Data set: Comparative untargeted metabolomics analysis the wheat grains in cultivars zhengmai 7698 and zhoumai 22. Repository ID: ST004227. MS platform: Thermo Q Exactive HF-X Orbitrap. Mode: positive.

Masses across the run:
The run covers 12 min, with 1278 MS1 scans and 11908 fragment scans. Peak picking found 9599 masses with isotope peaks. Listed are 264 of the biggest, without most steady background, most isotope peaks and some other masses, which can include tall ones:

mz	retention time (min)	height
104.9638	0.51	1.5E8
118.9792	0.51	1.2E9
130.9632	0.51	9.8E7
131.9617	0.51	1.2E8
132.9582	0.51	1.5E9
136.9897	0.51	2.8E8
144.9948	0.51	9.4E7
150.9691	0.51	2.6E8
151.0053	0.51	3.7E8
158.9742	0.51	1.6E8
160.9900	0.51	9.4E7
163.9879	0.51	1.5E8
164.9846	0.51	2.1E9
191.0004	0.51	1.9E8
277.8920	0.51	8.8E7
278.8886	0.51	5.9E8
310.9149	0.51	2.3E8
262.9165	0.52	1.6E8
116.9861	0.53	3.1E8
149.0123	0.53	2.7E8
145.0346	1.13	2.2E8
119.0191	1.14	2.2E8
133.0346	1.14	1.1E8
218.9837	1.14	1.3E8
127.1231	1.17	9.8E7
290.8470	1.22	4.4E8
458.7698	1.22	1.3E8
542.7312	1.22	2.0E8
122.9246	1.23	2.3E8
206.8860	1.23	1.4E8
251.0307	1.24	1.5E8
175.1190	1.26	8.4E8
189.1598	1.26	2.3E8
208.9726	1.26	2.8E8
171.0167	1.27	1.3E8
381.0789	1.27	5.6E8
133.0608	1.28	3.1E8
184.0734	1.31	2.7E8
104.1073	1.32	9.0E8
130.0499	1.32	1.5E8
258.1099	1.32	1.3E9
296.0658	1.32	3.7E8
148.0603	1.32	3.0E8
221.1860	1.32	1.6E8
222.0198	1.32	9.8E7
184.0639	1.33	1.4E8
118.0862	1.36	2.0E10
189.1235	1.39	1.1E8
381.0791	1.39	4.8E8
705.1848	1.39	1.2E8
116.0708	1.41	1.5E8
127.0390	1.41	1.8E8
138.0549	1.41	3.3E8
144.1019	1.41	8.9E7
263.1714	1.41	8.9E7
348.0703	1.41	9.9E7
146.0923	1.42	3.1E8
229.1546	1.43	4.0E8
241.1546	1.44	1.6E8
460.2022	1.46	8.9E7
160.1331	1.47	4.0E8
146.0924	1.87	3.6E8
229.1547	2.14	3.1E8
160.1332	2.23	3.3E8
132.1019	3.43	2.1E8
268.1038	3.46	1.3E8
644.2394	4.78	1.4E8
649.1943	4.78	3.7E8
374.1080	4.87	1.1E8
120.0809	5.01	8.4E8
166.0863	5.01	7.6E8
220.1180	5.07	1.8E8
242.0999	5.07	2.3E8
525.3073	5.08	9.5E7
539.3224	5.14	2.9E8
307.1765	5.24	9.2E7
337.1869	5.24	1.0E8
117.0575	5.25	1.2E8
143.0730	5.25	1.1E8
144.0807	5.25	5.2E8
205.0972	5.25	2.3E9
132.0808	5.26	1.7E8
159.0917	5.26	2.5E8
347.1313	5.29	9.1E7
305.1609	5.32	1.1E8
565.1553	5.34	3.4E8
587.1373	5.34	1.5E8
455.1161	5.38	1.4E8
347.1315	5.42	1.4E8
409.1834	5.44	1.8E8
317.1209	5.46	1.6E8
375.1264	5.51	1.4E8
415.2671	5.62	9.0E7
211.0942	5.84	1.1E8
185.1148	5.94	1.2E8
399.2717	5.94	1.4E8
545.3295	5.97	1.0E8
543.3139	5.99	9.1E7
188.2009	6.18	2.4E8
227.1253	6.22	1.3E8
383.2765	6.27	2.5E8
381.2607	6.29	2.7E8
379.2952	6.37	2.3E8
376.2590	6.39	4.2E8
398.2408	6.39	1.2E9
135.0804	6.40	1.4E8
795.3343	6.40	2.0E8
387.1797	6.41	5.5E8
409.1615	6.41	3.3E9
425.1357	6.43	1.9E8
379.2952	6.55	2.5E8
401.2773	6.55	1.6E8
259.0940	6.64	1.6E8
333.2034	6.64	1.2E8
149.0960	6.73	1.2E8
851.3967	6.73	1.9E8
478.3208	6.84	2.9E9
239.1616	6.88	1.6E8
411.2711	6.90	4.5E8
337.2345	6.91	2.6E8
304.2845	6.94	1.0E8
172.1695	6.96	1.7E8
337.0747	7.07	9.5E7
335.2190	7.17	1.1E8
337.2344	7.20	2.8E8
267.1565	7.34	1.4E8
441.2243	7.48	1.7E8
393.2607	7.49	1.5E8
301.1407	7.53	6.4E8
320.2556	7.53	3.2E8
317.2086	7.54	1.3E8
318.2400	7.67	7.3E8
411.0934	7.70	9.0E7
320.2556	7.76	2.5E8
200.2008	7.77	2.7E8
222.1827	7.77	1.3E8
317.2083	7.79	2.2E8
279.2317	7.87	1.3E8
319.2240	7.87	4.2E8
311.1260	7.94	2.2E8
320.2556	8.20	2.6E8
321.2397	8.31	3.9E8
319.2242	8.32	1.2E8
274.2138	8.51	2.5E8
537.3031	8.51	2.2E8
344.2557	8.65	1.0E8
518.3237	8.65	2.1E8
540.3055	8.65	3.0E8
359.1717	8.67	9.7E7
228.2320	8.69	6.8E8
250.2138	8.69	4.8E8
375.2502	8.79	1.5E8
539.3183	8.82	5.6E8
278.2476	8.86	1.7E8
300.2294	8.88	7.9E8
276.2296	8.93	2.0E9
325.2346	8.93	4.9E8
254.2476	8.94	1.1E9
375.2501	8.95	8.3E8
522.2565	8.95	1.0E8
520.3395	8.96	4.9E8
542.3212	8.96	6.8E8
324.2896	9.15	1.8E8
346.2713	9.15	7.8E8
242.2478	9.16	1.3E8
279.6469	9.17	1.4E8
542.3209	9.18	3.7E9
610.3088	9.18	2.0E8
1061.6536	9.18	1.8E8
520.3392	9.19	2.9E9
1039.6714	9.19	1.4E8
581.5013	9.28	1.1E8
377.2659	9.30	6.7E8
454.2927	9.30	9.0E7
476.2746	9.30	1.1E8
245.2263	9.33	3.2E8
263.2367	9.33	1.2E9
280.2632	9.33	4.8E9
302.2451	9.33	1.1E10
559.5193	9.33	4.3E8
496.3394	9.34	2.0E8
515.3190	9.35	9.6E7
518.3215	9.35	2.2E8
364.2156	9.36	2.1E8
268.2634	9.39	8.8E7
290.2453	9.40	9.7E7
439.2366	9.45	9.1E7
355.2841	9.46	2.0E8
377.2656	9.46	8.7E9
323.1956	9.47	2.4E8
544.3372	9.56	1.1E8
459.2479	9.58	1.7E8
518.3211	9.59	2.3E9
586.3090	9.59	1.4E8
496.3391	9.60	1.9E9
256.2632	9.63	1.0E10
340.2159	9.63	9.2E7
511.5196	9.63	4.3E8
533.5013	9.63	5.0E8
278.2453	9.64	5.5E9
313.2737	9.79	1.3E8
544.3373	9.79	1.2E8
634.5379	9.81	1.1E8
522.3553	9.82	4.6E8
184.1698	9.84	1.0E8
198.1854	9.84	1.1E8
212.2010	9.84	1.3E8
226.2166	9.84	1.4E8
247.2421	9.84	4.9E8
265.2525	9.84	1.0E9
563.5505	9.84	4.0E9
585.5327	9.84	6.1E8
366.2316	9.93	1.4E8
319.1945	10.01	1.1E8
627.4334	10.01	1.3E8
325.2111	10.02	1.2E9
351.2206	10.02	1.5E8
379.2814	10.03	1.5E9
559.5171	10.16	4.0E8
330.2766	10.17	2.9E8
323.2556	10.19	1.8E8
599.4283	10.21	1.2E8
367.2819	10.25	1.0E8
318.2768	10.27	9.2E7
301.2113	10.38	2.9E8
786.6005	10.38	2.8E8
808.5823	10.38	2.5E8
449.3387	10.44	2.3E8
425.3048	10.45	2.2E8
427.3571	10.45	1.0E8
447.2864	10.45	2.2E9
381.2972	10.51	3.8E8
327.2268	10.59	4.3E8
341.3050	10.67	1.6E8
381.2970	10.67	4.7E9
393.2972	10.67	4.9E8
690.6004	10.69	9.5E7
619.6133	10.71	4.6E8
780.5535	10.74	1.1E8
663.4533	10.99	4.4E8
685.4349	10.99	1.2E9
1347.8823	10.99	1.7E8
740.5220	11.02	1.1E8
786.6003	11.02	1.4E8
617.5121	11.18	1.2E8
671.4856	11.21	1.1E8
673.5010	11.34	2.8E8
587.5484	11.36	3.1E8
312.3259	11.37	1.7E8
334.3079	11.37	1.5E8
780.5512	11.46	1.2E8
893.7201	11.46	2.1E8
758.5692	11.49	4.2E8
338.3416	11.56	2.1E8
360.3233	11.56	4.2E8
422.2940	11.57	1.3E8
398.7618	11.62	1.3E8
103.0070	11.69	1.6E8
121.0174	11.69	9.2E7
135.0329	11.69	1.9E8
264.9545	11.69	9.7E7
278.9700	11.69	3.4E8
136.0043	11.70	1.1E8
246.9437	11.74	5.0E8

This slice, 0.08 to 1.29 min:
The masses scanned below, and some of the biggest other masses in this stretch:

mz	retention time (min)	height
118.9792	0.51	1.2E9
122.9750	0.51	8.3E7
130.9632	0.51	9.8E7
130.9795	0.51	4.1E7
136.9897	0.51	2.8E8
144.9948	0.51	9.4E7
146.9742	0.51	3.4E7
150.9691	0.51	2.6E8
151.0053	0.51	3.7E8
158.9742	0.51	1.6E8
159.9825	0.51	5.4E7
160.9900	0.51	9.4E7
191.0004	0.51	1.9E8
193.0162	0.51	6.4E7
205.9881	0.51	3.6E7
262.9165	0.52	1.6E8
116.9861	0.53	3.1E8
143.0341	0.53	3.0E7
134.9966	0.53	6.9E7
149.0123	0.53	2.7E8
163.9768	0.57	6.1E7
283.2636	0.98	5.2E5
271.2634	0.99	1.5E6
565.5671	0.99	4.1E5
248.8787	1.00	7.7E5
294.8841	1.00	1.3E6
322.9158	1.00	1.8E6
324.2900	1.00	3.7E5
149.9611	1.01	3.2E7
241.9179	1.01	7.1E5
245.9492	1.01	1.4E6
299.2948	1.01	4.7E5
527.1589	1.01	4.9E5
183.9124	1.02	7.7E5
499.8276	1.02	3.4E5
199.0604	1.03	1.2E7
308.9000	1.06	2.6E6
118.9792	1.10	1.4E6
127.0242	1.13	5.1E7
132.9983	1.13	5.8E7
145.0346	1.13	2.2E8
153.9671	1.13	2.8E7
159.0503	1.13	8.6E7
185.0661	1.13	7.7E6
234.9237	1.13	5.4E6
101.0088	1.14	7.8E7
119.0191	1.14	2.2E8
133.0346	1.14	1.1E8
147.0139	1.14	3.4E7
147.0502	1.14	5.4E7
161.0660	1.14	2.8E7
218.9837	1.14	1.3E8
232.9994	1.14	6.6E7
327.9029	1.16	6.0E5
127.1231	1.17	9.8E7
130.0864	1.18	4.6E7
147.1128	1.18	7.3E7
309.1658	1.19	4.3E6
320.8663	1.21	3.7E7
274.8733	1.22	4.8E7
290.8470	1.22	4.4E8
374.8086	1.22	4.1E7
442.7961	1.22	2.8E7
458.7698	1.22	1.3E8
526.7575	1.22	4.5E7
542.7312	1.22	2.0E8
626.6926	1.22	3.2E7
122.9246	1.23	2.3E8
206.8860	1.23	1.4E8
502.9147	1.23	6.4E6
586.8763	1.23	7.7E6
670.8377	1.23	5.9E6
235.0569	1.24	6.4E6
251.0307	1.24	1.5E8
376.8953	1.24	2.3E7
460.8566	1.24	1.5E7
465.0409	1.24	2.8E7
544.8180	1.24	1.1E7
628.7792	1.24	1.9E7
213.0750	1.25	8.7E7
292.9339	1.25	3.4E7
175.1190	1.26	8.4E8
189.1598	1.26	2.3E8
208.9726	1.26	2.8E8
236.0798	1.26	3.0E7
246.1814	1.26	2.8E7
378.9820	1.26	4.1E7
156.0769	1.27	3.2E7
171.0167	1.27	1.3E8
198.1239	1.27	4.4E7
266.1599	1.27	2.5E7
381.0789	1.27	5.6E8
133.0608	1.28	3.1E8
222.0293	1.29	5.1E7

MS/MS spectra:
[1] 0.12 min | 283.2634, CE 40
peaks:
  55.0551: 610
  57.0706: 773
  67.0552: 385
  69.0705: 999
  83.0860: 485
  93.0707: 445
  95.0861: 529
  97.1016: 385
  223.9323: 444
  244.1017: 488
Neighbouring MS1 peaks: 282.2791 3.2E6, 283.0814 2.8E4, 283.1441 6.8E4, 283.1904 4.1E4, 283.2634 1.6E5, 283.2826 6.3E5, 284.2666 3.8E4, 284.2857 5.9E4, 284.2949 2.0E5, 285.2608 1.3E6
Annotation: C18H35O2+; most likely C18H34O2 as [M+H]+. No structure assigned. Class: Fatty Acyls. The spectrum may be mixed.
Peak assignments:
  97.1016 = C7H13+ (loss of C11H22O2)
  95.0861 = C7H11+ (loss of C11H24O2)
  93.0707 = C7H9+
  83.0860 = C6H11+
  69.0705 = C5H9+
  67.0552 = C5H7+
  57.0706 = C4H9+
  55.0551 = C4H7+

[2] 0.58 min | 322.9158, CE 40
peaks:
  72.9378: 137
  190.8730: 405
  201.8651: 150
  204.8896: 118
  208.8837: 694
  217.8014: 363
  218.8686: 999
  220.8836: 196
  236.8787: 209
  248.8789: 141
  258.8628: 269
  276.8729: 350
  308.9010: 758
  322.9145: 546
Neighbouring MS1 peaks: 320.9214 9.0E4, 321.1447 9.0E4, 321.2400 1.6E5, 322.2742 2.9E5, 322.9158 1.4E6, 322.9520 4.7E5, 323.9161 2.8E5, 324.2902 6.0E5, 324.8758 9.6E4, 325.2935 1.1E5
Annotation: Likely inorganic or metal-containing ion.

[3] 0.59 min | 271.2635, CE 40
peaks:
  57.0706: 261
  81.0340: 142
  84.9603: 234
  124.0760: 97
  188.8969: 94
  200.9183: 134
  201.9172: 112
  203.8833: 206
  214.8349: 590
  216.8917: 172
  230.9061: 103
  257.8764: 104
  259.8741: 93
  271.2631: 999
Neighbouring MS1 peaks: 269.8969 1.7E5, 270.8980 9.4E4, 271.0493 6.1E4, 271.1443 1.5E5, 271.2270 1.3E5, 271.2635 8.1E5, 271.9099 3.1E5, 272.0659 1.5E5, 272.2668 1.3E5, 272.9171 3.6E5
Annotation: C17H35O2+; most likely C17H34O2 as [M+H]+. No structure assigned.

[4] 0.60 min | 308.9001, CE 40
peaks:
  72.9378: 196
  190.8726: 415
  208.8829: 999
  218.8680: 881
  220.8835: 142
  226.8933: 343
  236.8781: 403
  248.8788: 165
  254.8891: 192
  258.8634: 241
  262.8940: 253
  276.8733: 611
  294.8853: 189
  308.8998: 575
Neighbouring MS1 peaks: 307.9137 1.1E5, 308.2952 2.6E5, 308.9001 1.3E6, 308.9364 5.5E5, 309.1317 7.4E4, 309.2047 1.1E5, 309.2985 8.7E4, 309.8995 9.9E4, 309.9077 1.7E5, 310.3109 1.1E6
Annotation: Likely inorganic or metal-containing ion. The spectrum may be mixed.

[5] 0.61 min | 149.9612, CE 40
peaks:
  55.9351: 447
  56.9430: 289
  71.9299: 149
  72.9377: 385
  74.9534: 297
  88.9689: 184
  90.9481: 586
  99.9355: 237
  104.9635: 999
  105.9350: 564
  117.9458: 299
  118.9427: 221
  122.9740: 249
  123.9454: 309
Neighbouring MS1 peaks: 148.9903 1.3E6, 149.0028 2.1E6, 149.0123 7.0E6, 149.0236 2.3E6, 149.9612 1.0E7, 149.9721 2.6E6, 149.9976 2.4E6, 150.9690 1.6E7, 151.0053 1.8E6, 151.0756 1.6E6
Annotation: Likely inorganic or metal-containing ion.

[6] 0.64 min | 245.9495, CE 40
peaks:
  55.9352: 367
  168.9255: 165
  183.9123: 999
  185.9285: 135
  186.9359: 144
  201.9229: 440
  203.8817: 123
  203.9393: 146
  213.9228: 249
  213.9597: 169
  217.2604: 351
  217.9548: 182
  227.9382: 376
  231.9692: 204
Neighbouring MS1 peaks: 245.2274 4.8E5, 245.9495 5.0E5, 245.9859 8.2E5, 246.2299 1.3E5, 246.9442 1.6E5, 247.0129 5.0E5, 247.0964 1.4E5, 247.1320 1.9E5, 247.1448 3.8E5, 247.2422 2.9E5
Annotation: Likely inorganic or metal-containing ion. The spectrum may be mixed.

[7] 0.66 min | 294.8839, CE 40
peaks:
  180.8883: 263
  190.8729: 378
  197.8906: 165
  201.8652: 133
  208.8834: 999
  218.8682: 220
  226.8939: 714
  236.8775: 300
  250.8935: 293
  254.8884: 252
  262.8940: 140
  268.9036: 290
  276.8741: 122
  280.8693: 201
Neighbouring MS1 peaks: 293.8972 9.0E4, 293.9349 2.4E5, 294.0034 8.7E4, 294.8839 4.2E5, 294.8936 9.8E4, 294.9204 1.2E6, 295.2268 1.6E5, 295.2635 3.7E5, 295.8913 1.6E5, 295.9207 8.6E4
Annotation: Likely inorganic or metal-containing ion. The spectrum may be mixed.

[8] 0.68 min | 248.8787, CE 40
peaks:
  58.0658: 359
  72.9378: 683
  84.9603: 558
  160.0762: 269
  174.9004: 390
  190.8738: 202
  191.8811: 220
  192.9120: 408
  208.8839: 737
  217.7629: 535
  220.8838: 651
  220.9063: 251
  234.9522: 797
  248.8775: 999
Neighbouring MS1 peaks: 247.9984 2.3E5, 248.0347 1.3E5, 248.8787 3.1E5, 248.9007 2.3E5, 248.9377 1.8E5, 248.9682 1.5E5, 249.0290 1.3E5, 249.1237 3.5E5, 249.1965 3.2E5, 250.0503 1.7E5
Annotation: Likely inorganic or metal-containing ion. The spectrum may be mixed.

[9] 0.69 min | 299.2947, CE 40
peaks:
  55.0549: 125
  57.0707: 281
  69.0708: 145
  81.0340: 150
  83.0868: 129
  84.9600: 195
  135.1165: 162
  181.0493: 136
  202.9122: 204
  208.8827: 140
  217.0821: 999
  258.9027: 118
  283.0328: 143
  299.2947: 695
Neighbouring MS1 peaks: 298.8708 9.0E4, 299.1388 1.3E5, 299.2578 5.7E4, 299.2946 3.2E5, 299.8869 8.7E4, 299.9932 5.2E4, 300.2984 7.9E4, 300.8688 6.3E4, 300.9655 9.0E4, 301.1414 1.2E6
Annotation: Composition C19H39O2+; not identified further. This scan alone may not settle the call. The spectrum may be mixed.

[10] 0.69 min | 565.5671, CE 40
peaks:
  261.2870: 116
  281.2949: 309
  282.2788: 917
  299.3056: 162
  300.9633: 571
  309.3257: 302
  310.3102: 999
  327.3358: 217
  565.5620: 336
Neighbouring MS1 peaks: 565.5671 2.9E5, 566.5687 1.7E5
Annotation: Composition C36H73N2O2+; not identified further.

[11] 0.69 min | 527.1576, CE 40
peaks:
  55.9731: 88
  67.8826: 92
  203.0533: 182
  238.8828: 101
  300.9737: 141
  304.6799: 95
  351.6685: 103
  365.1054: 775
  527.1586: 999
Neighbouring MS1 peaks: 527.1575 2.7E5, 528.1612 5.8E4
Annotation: Tentatively Melezitose, OCC1OC(OC2C(O)C(CO)OC2(CO)OC2OC(CO)C(O)C(O)C2O)C(O)C(O)C1O or a related isomer (C18H32O16, [M+Na]+). Class: Organooxygen compounds.
Peak assignments:
  527.1586 = C18H32NaO16+ (precursor)
  365.1054 = C12H22NaO11+ (loss of C6H10O5)
  203.0533 = C6H12NaO6+

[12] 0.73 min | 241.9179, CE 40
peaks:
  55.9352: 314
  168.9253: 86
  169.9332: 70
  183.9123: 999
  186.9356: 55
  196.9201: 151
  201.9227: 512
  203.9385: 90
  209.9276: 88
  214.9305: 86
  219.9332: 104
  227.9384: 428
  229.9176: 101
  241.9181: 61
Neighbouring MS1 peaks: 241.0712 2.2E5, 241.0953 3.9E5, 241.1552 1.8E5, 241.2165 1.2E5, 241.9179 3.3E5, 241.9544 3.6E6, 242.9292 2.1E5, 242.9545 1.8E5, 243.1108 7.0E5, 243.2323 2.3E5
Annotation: Likely inorganic or metal-containing ion. The spectrum may be mixed.

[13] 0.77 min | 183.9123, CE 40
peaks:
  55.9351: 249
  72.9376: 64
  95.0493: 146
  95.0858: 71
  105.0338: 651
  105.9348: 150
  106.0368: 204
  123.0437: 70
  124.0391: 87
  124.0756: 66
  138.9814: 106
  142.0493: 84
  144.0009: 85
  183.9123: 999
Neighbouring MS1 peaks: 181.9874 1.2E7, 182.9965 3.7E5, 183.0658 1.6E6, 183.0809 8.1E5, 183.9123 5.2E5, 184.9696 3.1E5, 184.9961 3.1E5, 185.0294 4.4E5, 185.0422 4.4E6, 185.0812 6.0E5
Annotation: No confident formula. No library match. The spectrum may be mixed.

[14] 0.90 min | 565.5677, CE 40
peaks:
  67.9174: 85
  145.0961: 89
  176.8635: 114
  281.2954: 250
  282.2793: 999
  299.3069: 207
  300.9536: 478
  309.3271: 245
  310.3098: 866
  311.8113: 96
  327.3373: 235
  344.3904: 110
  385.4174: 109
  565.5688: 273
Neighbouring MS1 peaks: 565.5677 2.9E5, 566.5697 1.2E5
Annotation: Tentatively N-[2-(hexadecanoylamino)ethyl]octadecanamide, CCCCCCCCCCCCCCCCCC(=O)NCCNC(=O)CCCCCCCCCCCCCCC or a related isomer (C36H72N2O2, [M+H]+).
Chance of each structure for C36H72N2O2 [M+H]+:
  N-[2-(hexadecanoylamino)ethyl]octadecanamide, CCCCCCCCCCCCCCCCCC(=O)NCCNC(=O)CCCCCCCCCCCCCCC 41%
  something else 59%
Peak assignments:
  565.5688 = C36H73N2O2+ (precursor)
  385.4174 = C24H53N2O+ (loss of C12H20O)
  327.3373 = C20H43N2O+
  309.3271 = C20H41N2+
  299.3069 = C18H39N2O+
  282.2793 = C18H36NO+
  281.2954 = C18H37N2+

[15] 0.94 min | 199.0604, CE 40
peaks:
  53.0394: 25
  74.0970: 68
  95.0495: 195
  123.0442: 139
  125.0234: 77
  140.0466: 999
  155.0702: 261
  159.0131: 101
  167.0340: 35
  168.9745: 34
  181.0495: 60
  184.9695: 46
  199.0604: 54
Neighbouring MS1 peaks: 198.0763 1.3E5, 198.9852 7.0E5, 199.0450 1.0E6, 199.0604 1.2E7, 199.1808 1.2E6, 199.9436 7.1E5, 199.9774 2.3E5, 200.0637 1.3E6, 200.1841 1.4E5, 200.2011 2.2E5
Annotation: Putatively Syringic acid (C9H10O5, [M+H]+): COc1cc(C(=O)O)cc(OC)c1O A positional isomer or stereoisomer could give the same spectrum.
Peak assignments:
  199.0604 = C9H11O5+ (precursor)
  181.0495 = C9H9O4+ (loss of H2O)
  167.0340 = C8H7O4+ (loss of CH4O)
  155.0702 = C8H11O3+ (loss of CO2)
  140.0466 = C7H8O3+•
  125.0234 = C6H5O3+ (loss of C3H6O2)
  123.0442 = C7H7O2+ (loss of C2H4O3)
  95.0495 = C6H7O+ (loss of C3H4O4)
  53.0394 = C4H5+ (loss of C5H6O5)

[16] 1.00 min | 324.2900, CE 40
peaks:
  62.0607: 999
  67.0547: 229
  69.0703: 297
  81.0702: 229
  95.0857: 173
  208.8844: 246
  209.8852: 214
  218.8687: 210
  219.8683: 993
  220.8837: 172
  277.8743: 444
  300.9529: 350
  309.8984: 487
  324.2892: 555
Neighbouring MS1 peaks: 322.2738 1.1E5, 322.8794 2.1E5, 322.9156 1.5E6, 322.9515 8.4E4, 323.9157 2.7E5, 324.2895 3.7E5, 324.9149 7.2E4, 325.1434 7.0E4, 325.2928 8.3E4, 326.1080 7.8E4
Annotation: Lipid: NAE 18:2 (C20H37NO2, [M+H]+). The chain is known only by its carbons and double bonds.
Peak assignments:
  324.2892 = C20H38NO2+ (precursor)
  95.0857 = C7H11+
  81.0702 = C6H9+
  69.0703 = C5H9+
  67.0547 = C5H7+
  62.0607 = C2H8NO+

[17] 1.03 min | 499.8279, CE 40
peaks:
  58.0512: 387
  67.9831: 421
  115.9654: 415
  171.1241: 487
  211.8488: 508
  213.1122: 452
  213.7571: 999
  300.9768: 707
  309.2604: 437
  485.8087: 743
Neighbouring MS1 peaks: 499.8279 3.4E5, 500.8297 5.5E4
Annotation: Likely inorganic or metal-containing ion.

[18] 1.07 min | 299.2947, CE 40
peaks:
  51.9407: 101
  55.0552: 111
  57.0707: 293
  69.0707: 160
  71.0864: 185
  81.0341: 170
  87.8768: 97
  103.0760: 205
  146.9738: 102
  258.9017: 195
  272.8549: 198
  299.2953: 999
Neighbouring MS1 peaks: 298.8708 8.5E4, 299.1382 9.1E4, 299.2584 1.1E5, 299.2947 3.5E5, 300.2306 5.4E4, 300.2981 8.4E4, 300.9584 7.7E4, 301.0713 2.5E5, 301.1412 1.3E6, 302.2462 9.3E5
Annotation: C19H39O2+; most likely C19H38O2 as [M+H]+. No structure assigned.
Chance of each structure for C19H38O2 [M+H]+:
  Methyl stearate, CCCCCCCCCCCCCCCCCC(=O)OC 22%
  pristanate, CC(C)CCCC(C)CCCC(C)CCCC(C)C(=O)O 17%
  FA 19:0, CCCCCCCCCCCCCCCCCCC(=O)O 6%
  something else 55%
Peak assignments:
  299.2953 = C19H39O2+ (precursor)
  103.0760 = C5H11O2+ (loss of C14H28)
  71.0864 = C5H11+
  69.0707 = C5H9+
  57.0707 = C4H9+
  55.0552 = C4H7+

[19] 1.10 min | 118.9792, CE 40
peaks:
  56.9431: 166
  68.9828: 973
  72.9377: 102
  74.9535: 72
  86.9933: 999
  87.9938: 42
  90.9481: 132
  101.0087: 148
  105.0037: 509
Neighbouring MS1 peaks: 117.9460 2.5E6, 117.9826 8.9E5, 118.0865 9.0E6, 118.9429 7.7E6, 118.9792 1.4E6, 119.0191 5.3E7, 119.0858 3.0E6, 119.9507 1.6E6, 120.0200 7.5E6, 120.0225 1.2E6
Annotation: No confident formula. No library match. The spectrum may be mixed.

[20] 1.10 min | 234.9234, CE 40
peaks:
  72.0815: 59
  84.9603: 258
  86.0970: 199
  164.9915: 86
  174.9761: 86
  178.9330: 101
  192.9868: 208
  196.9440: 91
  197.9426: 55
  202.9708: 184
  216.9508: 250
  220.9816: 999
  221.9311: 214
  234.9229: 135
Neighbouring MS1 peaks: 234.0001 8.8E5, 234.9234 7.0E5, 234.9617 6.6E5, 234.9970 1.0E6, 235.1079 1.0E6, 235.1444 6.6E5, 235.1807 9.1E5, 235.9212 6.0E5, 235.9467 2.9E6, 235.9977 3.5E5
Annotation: Likely inorganic or metal-containing ion. The spectrum may be mixed.

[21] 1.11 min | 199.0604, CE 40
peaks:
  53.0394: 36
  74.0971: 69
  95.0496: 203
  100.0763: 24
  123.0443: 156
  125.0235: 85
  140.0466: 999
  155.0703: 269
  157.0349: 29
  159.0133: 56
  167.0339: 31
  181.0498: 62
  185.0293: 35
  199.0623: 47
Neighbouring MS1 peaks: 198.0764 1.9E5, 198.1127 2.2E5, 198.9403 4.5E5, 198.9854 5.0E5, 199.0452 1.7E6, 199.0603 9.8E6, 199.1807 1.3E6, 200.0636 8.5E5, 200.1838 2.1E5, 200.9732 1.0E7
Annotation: Neutral formula C9H10O5 ([M+H]+); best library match Syringic acid, SMILES COc1cc(C(=O)O)cc(OC)c1O. Stereochemistry is not determined.
Peak assignments:
  199.0623 = C9H11O5+ (precursor)
  181.0498 = C9H9O4+ (loss of H2O)
  167.0339 = C8H7O4+ (loss of CH4O)
  155.0703 = C8H11O3+ (loss of CO2)
  140.0466 = C7H8O3+•
  125.0235 = C6H5O3+ (loss of C3H6O2)
  123.0443 = C7H7O2+ (loss of C2H4O3)
  95.0496 = C6H7O+ (loss of C3H4O4)
  53.0394 = C4H5+ (loss of C5H6O5)

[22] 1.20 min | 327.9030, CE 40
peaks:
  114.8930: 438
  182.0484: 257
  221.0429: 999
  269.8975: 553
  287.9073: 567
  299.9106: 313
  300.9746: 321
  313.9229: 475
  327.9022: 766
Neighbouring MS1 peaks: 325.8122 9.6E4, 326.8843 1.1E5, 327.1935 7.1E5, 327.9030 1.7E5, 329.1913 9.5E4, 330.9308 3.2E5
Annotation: Likely inorganic or metal-containing ion. The spectrum may be mixed.

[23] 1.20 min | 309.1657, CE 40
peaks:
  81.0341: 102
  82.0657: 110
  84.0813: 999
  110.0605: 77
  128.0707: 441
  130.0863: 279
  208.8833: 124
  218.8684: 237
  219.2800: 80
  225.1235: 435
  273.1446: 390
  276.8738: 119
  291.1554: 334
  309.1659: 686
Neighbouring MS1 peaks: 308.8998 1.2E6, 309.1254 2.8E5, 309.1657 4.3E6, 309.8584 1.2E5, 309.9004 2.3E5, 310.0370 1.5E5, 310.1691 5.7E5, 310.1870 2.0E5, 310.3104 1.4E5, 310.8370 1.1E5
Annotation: Formula C12H24N2O7, ion [M+H]+. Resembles fructosyl-lysine (C(CCC(N)C(=O)O)CNCC(=O)C(O)C(O)C(O)CO) but not peak for peak; possibly an isomer.
Peak assignments:
  309.1659 = C12H25N2O7+ (precursor)
  291.1554 = C12H23N2O6+ (loss of H2O)
  273.1446 = C12H21N2O5+ (loss of 2 H2O)
  225.1235 = C11H17N2O3+
  130.0863 = C6H12NO2+ (loss of C6H13NO5)
  128.0707 = C6H10NO2+ (loss of C6H15NO5)
  110.0605 = C6H8NO+
  84.0813 = C5H10N+
  82.0657 = C5H8N+
  81.0341 = C5H5O+

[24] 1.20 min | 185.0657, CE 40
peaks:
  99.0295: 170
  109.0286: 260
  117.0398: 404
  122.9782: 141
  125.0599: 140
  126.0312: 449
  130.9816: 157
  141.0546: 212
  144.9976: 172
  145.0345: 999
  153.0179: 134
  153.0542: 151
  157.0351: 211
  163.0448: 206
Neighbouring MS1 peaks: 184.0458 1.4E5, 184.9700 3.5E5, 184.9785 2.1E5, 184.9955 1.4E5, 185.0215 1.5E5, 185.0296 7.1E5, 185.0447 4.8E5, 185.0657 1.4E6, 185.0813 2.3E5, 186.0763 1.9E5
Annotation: No confident formula. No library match. The spectrum may be mixed.

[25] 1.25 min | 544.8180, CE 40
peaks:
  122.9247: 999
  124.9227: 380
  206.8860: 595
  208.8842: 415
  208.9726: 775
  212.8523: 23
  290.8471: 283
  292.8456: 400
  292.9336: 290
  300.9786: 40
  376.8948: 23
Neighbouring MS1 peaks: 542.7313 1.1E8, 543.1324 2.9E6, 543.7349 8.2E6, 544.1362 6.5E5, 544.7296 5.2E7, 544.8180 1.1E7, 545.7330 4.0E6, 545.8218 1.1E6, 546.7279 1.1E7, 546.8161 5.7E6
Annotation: Likely inorganic or metal-containing ion. The spectrum may be mixed.

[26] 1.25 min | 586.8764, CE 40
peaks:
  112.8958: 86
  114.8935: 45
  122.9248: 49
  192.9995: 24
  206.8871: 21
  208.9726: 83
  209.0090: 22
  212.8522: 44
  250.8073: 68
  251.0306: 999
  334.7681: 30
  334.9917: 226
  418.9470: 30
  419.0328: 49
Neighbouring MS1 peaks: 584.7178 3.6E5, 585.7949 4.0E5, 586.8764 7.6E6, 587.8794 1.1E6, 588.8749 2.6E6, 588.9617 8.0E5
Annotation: Likely inorganic or metal-containing ion.

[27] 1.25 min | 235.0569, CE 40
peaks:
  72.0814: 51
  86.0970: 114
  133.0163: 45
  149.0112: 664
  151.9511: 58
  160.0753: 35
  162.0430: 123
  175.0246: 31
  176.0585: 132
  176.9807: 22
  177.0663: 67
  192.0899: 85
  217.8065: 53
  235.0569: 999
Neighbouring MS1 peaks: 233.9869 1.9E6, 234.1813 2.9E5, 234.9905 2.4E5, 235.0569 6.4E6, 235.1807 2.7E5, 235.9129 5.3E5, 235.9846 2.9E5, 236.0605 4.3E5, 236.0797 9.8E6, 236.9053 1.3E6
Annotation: No confident formula. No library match.

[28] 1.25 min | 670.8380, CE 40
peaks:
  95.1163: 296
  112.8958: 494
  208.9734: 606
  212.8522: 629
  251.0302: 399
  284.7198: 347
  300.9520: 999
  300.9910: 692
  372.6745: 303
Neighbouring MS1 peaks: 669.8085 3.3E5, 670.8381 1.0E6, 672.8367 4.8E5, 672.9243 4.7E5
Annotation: Likely inorganic or metal-containing ion.

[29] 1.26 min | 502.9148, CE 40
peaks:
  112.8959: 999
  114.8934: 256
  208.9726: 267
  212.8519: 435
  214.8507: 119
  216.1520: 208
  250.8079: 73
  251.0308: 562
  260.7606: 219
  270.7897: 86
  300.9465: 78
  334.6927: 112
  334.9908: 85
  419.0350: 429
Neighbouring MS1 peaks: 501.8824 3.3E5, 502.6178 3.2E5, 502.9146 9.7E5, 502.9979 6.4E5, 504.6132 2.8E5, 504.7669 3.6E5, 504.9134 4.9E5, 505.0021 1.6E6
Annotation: Likely inorganic or metal-containing ion. The spectrum may be mixed.

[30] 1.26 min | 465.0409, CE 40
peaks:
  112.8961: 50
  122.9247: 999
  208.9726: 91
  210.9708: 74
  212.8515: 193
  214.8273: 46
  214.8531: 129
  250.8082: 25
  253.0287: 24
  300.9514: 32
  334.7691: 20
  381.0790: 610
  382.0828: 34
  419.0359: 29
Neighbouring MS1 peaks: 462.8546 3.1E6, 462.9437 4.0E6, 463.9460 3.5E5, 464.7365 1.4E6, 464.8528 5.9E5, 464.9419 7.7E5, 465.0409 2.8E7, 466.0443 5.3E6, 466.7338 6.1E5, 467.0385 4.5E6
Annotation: Likely inorganic or metal-containing ion.

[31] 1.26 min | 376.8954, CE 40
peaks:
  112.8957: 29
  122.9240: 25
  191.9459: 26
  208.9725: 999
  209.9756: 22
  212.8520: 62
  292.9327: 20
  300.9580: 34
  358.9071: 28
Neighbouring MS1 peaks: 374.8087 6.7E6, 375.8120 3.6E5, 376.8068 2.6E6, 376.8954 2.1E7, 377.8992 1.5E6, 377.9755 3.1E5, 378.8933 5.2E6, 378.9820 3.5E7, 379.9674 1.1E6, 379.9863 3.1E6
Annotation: Likely inorganic or metal-containing ion.

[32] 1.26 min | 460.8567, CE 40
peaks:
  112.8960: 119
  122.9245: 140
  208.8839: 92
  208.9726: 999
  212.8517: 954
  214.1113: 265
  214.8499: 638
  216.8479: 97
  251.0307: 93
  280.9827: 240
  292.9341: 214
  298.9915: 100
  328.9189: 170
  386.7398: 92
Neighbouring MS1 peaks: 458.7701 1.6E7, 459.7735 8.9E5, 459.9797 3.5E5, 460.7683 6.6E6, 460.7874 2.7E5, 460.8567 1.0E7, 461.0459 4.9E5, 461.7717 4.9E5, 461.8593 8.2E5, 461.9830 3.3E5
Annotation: Likely inorganic or metal-containing ion.

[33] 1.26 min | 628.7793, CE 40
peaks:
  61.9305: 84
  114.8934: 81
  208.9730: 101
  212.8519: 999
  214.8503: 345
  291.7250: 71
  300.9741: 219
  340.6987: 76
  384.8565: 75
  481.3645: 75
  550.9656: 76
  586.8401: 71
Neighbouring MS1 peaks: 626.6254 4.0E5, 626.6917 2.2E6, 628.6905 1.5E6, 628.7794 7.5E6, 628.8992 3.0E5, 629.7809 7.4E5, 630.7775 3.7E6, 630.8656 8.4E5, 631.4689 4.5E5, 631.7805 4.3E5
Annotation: Likely inorganic or metal-containing ion.

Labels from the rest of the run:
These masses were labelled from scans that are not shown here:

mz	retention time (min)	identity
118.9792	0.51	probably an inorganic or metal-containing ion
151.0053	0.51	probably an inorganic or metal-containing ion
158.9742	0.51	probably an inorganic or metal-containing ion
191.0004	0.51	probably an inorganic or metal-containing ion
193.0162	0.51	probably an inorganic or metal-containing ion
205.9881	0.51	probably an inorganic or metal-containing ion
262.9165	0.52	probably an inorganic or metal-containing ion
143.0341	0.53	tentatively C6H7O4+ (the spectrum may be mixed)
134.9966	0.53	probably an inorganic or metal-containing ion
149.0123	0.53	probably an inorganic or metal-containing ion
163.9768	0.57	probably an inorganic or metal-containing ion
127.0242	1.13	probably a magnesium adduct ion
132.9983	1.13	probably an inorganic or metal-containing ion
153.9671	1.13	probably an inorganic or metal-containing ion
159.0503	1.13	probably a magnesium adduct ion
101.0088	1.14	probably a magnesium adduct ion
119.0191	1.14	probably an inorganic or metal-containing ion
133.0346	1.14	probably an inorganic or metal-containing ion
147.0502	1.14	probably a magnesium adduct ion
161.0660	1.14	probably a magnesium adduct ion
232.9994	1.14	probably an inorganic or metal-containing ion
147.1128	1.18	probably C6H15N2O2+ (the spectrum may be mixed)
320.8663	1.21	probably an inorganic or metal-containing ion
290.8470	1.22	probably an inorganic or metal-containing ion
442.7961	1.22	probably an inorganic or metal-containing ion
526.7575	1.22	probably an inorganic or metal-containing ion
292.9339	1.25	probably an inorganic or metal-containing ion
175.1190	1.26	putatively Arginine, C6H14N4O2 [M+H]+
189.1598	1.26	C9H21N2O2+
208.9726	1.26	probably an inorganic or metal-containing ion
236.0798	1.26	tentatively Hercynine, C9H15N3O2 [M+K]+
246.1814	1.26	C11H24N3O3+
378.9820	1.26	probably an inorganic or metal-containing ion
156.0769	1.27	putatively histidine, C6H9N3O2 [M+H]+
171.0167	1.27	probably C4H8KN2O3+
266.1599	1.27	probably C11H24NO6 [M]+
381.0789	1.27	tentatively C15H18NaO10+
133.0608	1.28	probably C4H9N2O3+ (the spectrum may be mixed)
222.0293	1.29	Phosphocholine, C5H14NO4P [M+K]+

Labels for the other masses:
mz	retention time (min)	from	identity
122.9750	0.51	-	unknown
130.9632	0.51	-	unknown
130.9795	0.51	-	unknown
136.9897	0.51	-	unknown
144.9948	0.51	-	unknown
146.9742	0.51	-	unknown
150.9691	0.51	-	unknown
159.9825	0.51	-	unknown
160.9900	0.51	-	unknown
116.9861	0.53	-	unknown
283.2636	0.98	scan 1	probably C18H34O2 [M+H]+ (the spectrum may be mixed)
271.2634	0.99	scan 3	probably C17H34O2 [M+H]+
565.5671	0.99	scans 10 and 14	tentatively N-[2-(hexadecanoylamino)ethyl]octadecanamide or an isomer, C36H72N2O2 [M+H]+, usually a lab contaminant
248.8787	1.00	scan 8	probably an inorganic or metal-containing ion
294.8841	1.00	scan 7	probably an inorganic or metal-containing ion
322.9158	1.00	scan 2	probably an inorganic or metal-containing ion
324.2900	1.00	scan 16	NAE 18:2, C20H37NO2 [M+H]+
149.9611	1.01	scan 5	probably an inorganic or metal-containing ion
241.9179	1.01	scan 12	probably an inorganic or metal-containing ion
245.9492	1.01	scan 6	probably an inorganic or metal-containing ion
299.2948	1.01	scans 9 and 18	probably C19H38O2 [M+H]+
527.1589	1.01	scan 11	tentatively Melezitose or an isomer, C18H32O16 [M+Na]+
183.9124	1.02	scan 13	unknown
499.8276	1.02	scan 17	probably an inorganic or metal-containing ion
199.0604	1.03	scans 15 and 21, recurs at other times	putatively Syringic acid, C9H10O5 [M+H]+ (perhaps background, or a peak's tail)
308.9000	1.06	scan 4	probably an inorganic or metal-containing ion
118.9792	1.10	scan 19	unknown
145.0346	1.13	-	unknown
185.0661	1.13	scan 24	unknown
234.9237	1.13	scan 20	probably an inorganic or metal-containing ion
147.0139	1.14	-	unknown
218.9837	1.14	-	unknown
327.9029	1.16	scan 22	probably an inorganic or metal-containing ion
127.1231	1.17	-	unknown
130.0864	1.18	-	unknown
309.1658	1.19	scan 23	tentatively fructosyl-lysine or an isomer, C12H24N2O7 [M+H]+
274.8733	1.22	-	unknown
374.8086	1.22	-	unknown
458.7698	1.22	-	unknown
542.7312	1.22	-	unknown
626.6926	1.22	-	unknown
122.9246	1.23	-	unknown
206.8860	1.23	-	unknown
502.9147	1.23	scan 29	probably an inorganic or metal-containing ion
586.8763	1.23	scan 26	probably an inorganic or metal-containing ion
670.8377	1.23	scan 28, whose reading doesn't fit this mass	unknown
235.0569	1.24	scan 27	unknown
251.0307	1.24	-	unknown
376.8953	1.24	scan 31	probably an inorganic or metal-containing ion
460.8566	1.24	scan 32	probably an inorganic or metal-containing ion
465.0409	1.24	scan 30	probably an inorganic or metal-containing ion
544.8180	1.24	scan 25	probably an inorganic or metal-containing ion
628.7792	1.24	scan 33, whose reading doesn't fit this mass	unknown
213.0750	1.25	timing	probably [M+K]+ of the molecule that gives 175.1190 (putatively Arginine)
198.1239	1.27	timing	probably [M+H]+ of the molecule that gives 236.0798 (tentatively Hercynine)

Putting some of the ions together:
- At 1.26 min, 2 masses probably come from one molecule, putatively Arginine (C6H14N4O2): 175.1190 [M+H]+ and 213.0750 [M+K]+.
- At 1.26 min, 2 masses probably come from one molecule, tentatively Hercynine (C9H15N3O2): 236.0798 [M+K]+ and 198.1239 [M+H]+.